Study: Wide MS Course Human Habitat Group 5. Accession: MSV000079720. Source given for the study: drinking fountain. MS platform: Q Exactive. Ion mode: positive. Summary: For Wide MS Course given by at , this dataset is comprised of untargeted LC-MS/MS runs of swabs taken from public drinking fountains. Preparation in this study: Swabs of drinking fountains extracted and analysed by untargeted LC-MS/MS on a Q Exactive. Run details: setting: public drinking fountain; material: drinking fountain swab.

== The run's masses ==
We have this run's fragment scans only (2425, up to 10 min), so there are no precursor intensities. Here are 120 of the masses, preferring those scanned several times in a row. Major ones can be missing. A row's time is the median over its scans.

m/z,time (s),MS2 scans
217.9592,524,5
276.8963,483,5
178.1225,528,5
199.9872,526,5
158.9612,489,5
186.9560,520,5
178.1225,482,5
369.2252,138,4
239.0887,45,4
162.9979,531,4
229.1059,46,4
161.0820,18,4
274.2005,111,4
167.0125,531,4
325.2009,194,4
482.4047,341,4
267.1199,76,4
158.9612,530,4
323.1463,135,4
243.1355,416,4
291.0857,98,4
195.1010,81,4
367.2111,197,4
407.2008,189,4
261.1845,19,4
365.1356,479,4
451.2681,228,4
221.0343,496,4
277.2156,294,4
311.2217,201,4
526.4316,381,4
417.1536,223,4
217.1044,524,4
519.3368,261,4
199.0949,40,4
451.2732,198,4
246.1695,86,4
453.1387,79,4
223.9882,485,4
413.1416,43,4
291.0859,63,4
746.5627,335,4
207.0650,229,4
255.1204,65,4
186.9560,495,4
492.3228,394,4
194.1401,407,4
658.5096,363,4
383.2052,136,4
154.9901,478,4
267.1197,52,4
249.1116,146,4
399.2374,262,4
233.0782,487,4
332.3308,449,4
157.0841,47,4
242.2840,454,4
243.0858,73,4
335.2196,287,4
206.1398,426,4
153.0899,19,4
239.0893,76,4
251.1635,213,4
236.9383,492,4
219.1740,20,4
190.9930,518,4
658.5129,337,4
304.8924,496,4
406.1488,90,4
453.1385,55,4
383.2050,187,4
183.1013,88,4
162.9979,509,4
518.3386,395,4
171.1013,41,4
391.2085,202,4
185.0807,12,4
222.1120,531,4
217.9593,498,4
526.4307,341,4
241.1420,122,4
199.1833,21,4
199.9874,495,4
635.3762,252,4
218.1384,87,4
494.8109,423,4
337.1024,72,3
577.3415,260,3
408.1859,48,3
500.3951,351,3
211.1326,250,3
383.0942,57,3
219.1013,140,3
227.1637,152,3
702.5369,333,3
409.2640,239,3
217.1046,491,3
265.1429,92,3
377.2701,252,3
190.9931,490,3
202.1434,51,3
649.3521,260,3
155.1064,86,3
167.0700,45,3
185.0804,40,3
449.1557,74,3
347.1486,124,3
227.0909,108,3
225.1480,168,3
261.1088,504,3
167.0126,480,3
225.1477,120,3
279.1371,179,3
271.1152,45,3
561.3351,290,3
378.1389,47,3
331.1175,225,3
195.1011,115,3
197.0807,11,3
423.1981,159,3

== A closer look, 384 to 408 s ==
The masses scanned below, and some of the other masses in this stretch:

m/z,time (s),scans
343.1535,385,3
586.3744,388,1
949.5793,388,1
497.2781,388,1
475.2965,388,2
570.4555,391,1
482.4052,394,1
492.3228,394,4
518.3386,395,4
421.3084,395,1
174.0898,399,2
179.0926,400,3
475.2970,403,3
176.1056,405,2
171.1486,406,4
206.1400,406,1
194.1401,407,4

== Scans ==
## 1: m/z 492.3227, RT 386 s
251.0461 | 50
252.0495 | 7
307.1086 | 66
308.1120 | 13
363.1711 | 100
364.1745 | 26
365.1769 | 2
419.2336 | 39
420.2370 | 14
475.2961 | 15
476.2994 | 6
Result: [M+NH4]+ of C28H43O4P; best candidate, uncertain: bis(2,4-ditert-butylphenyl) hydrogen phosphate, CC(C)(C)c1ccc(OP(=O)(O)Oc2ccc(C(C)(C)C)cc2C(C)(C)C)c(C(C)(C)C)c1. Confidence 0.64. Class: Organic phosphoric acids and derivatives.
Peak formulas, by exact mass: 251.0461 C12H12O4P+; 307.1086 C16H20O4P+; 363.1711 C20H28O4P+; 419.2336 C24H36O4P+ (C4H11N lost); 475.2961 C28H44O4P+ (NH3 lost)
Ranked candidates for C28H43O4P [M+NH4]+: bis(2,4-ditert-butylphenyl) hydrogen phosphate, CC(C)(C)c1ccc(OP(=O)(O)Oc2ccc(C(C)(C)C)cc2C(C)(C)C)c(C(C)(C)C)c1 (64%); bis(2,6-ditert-butylphenyl) hydrogen phosphate, CC(C)(C)c1cccc(C(C)(C)C)c1OP(=O)(O)Oc1c(C(C)(C)C)cccc1C(C)(C)C (4%); bis(3,5-ditert-butylphenyl) hydrogen phosphate, CC(C)(C)c1cc(OP(=O)(O)Oc2cc(C(C)(C)C)cc(C(C)(C)C)c2)cc(C(C)(C)C)c1 (3%); none of these (29%)

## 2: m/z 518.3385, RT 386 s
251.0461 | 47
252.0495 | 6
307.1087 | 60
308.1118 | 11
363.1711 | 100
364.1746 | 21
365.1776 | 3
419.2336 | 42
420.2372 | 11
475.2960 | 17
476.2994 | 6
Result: Ion formula probably C30H49NO4P+. Confidence 0.70.
Peak formulas, by exact mass: 251.0461 C12H12O4P+; 307.1087 C16H20O4P+; 363.1711 C20H28O4P+; 419.2336 C24H36O4P+ (C6H13N lost); 475.2960 C28H44O4P+ (C2H5N lost)

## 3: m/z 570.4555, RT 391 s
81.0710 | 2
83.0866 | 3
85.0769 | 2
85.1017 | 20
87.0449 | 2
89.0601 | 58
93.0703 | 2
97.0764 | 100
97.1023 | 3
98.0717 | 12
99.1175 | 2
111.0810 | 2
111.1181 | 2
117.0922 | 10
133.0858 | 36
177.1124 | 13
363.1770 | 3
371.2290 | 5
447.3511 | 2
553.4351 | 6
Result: Likely formula C29H60O9 ([M+NH4]+, ion C29H64NO9+). A better scan would help confirm this. Confidence 0.74.
Peak formulas, by exact mass: 85.1017 C6H13+; 89.0601 C4H9O2+; 177.1124 C8H17O4+; 371.2290 C16H35O9+
Ranked candidates for C29H60O9 [M+NH4]+: CCCCCCCCCCCC(C)OCCOCCOCCOCCOCCOCCOCCOCCO (19%); CCCCCCCCCCCCCOCCOCCOCCOCCOCCOCCOCCOCCO (10%); CCCCCCCCCCC(CC)OCCOCCOCCOCCOCCOCCOCCOCCO (in silico) (3%); none of these (68%)

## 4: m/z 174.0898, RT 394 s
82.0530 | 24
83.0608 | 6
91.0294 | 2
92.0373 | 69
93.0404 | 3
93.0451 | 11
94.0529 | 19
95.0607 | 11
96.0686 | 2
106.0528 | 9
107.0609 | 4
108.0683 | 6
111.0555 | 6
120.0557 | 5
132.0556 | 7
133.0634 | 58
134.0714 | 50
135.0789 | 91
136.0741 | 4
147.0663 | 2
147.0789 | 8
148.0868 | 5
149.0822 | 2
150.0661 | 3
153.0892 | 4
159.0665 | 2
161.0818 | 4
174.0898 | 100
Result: Small ions: 134.0714 C7H8N3+, 132.0556 C7H6N3+, 120.0557 C6H6N3+, 95.0607 C5H7N2+. No formula scored well. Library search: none.

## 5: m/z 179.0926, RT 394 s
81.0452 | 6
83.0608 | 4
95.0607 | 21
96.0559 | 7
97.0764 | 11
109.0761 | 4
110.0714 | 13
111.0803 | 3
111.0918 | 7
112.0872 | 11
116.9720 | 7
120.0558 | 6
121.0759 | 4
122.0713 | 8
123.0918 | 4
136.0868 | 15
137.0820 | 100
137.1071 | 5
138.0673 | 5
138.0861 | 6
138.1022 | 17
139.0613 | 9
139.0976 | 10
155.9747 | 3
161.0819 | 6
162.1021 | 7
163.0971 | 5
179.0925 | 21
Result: Likely formula C8H10N4O ([M+H]+, ion C8H11N4O+). Confidence 0.83.
Peak formulas, by exact mass: 81.0452 C4H5N2+ (C4H6N2O lost); 83.0608 C4H7N2+ (C4H4N2O lost); 95.0607 C5H7N2+ (C3H4N2O lost); 96.0559 C4H6N3+ (C4H5NO lost); 97.0764 C5H9N2+ (C3H2N2O lost); 110.0714 C5H8N3+ (C3H3NO lost); 111.0918 C6H11N2+ (C2N2O lost); 112.0872 C5H10N3+ (C3HNO lost); 120.0558 C6H6N3+ (C2H5NO lost); 122.0713 C6H8N3+ (C2H3NO lost); 136.0868 C7H10N3+ (HNCO lost); 137.0820 C6H9N4+ (C2H2O lost); 139.0613 C5H7N4O+ (C3H4 lost); 161.0819 C8H9N4+ (H2O lost); 179.0925 C8H11N4O+ (precursor)

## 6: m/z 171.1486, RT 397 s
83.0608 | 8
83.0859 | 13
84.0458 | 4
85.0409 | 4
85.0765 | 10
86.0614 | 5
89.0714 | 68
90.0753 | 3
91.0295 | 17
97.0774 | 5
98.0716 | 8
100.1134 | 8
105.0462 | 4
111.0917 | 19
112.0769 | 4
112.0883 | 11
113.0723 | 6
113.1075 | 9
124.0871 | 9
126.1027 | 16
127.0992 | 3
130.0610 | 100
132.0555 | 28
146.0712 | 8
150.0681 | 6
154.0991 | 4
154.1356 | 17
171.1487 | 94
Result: Ion formula probably C9H19N2O+. The call may need more than this one scan.

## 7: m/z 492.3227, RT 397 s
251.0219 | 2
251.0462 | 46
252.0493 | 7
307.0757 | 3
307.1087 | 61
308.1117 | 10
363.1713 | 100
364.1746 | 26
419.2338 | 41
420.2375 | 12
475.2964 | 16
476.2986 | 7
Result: [M+NH4]+ of C28H43O4P; best candidate, uncertain: bis(2,4-ditert-butylphenyl) hydrogen phosphate, CC(C)(C)c1ccc(OP(=O)(O)Oc2ccc(C(C)(C)C)cc2C(C)(C)C)c(C(C)(C)C)c1. Confidence 0.64. Class: Organic phosphoric acids and derivatives.
Peak formulas, by exact mass: 251.0462 C12H12O4P+; 307.1087 C16H20O4P+; 363.1713 C20H28O4P+; 419.2338 C24H36O4P+ (C4H11N lost); 475.2964 C28H44O4P+ (NH3 lost)
Ranked candidates for C28H43O4P [M+NH4]+: bis(2,4-ditert-butylphenyl) hydrogen phosphate, CC(C)(C)c1ccc(OP(=O)(O)Oc2ccc(C(C)(C)C)cc2C(C)(C)C)c(C(C)(C)C)c1 (64%); bis(2,6-ditert-butylphenyl) hydrogen phosphate, CC(C)(C)c1cccc(C(C)(C)C)c1OP(=O)(O)Oc1c(C(C)(C)C)cccc1C(C)(C)C (4%); bis(3,5-ditert-butylphenyl) hydrogen phosphate, CC(C)(C)c1cc(OP(=O)(O)Oc2cc(C(C)(C)C)cc(C(C)(C)C)c2)cc(C(C)(C)C)c1 (3%); none of these (29%)

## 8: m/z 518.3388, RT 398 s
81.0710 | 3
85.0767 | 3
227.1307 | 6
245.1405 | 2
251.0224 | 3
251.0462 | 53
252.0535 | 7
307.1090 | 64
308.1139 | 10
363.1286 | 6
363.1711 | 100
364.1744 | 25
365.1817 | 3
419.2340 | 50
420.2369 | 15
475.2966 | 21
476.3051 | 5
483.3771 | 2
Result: Ion formula probably C30H49NO4P+. Confidence 0.70.
Peak formulas, by exact mass: 251.0462 C12H12O4P+; 307.1090 C16H20O4P+; 363.1711 C20H28O4P+; 419.2340 C24H36O4P+ (C6H13N lost); 475.2966 C28H44O4P+ (C2H5N lost)

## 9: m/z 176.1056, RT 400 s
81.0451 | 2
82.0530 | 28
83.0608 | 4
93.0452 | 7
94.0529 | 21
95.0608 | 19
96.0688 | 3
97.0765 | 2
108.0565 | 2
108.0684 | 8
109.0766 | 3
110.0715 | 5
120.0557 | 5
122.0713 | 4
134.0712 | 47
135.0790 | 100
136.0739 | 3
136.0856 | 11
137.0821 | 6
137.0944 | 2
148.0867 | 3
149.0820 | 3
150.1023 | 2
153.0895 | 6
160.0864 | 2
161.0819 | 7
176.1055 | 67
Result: Small ions: 137.0821 C6H9N4+, 134.0712 C7H8N3+, 120.0557 C6H6N3+. No formula scored well. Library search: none.

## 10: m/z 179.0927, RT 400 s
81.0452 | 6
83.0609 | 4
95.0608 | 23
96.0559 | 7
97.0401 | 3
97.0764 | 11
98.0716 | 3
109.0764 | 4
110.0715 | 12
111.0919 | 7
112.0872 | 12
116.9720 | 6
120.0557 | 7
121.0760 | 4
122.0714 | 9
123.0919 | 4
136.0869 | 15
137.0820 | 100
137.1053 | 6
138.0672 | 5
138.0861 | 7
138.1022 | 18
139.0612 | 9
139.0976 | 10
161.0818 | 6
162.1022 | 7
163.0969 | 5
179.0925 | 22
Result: Likely formula C8H10N4O ([M+H]+, ion C8H11N4O+). Confidence 0.84.
Peak formulas, by exact mass: 81.0452 C4H5N2+ (C4H6N2O lost); 95.0608 C5H7N2+ (C3H4N2O lost); 96.0559 C4H6N3+ (C4H5NO lost); 97.0764 C5H9N2+ (C3H2N2O lost); 110.0715 C5H8N3+ (C3H3NO lost); 111.0919 C6H11N2+ (C2N2O lost); 112.0872 C5H10N3+ (C3HNO lost); 120.0557 C6H6N3+ (C2H5NO lost); 122.0714 C6H8N3+ (C2H3NO lost); 136.0869 C7H10N3+ (HNCO lost); 137.0820 C6H9N4+ (C2H2O lost); 139.0612 C5H7N4O+ (C3H4 lost); 161.0818 C8H9N4+ (H2O lost); 179.0925 C8H11N4O+ (precursor)

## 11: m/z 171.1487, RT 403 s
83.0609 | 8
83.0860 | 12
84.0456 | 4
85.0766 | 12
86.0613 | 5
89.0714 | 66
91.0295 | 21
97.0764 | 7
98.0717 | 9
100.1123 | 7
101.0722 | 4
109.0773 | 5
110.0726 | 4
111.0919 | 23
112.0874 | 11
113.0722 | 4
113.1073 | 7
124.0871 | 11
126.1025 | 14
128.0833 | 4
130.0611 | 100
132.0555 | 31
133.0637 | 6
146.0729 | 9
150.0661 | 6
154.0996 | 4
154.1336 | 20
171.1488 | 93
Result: Ion formula probably C9H19N2O+. The call may need more than this one scan.

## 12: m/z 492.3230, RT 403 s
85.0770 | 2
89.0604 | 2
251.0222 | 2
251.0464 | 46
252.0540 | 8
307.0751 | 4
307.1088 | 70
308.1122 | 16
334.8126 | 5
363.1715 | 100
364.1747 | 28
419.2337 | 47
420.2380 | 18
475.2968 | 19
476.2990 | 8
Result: [M+NH4]+ of C28H43O4P; best candidate, uncertain: bis(2,4-ditert-butylphenyl) hydrogen phosphate, CC(C)(C)c1ccc(OP(=O)(O)Oc2ccc(C(C)(C)C)cc2C(C)(C)C)c(C(C)(C)C)c1. Confidence 0.63. Class: Organic phosphoric acids and derivatives.
Peak formulas, by exact mass: 251.0464 C12H12O4P+; 307.1088 C16H20O4P+; 363.1715 C20H28O4P+; 419.2337 C24H36O4P+ (C4H11N lost); 475.2968 C28H44O4P+ (NH3 lost)
Ranked candidates for C28H43O4P [M+NH4]+: bis(2,4-ditert-butylphenyl) hydrogen phosphate, CC(C)(C)c1ccc(OP(=O)(O)Oc2ccc(C(C)(C)C)cc2C(C)(C)C)c(C(C)(C)C)c1 (63%); bis(2,6-ditert-butylphenyl) hydrogen phosphate, CC(C)(C)c1cccc(C(C)(C)C)c1OP(=O)(O)Oc1c(C(C)(C)C)cccc1C(C)(C)C (4%); bis(3,5-ditert-butylphenyl) hydrogen phosphate, CC(C)(C)c1cc(OP(=O)(O)Oc2cc(C(C)(C)C)cc(C(C)(C)C)c2)cc(C(C)(C)C)c1 (3%); none of these (30%)

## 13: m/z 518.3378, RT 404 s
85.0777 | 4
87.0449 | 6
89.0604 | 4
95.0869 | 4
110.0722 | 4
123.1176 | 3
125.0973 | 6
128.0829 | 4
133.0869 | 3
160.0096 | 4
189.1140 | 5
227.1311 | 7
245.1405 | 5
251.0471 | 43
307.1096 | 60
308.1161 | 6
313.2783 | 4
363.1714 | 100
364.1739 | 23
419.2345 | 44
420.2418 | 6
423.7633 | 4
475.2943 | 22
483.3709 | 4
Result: Ion formula probably C30H49NO4P+. Confidence 0.70.
Peak formulas, by exact mass: 251.0471 C12H12O4P+; 307.1096 C16H20O4P+; 363.1714 C20H28O4P+; 419.2345 C24H36O4P+ (C6H13N lost)

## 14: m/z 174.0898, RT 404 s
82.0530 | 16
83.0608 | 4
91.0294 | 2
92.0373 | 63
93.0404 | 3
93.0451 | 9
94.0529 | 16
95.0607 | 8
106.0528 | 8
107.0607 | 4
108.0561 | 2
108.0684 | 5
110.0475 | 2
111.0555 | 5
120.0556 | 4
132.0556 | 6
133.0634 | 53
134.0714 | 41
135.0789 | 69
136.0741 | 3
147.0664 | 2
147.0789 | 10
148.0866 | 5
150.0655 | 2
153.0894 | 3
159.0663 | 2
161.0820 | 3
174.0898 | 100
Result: Losses from the precursor: HCN to 147.0789. Small ions: 134.0714 C7H8N3+, 132.0556 C7H6N3+, 120.0556 C6H6N3+, 107.0607 C6H7N2+, 95.0607 C5H7N2+. No formula scored well. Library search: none.

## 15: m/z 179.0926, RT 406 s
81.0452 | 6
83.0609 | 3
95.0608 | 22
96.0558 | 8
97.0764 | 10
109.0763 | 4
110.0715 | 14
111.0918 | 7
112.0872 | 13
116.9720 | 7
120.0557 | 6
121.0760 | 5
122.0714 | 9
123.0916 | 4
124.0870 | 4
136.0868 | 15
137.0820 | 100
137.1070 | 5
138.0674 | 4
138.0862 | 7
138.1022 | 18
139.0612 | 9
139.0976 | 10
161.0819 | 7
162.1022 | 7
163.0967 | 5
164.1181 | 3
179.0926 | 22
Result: Likely formula C8H10N4O ([M+H]+, ion C8H11N4O+). Confidence 0.84.
Peak formulas, by exact mass: 81.0452 C4H5N2+ (C4H6N2O lost); 95.0608 C5H7N2+ (C3H4N2O lost); 96.0558 C4H6N3+ (C4H5NO lost); 97.0764 C5H9N2+ (C3H2N2O lost); 109.0763 C6H9N2+ (C2H2N2O lost); 110.0715 C5H8N3+ (C3H3NO lost); 111.0918 C6H11N2+ (C2N2O lost); 112.0872 C5H10N3+ (C3HNO lost); 120.0557 C6H6N3+ (C2H5NO lost); 121.0760 C7H9N2+ (CH2N2O lost); 122.0714 C6H8N3+ (C2H3NO lost); 136.0868 C7H10N3+ (HNCO lost); 137.0820 C6H9N4+ (C2H2O lost); 139.0612 C5H7N4O+ (C3H4 lost); 161.0819 C8H9N4+ (H2O lost); 179.0926 C8H11N4O+ (precursor)

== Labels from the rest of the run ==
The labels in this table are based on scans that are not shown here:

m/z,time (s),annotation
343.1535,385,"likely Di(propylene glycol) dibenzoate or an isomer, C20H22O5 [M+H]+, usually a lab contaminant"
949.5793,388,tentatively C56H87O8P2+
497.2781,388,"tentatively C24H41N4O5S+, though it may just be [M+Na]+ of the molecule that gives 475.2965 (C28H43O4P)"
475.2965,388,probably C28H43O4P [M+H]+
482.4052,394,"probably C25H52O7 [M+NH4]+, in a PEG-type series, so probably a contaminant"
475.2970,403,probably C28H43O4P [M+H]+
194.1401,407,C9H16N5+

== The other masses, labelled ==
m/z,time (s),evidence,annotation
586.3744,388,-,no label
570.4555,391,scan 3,probably C29H60O9 [M+NH4]+
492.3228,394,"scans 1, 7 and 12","tentatively bis(2,4-ditert-butylphenyl) hydrogen phosphate, C28H43O4P [M+NH4]+, usually a lab contaminant"
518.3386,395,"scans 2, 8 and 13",tentatively C30H49NO4P+
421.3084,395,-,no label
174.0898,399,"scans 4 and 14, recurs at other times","no label (perhaps background, or a peak's tail)"
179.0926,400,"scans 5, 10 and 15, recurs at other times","probably C8H10N4O [M+H]+ (perhaps background, or a peak's tail)"
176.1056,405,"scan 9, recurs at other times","no label (perhaps background, or a peak's tail)"
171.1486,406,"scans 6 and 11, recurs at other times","tentatively C9H19N2O+ (perhaps background, or a peak's tail)"
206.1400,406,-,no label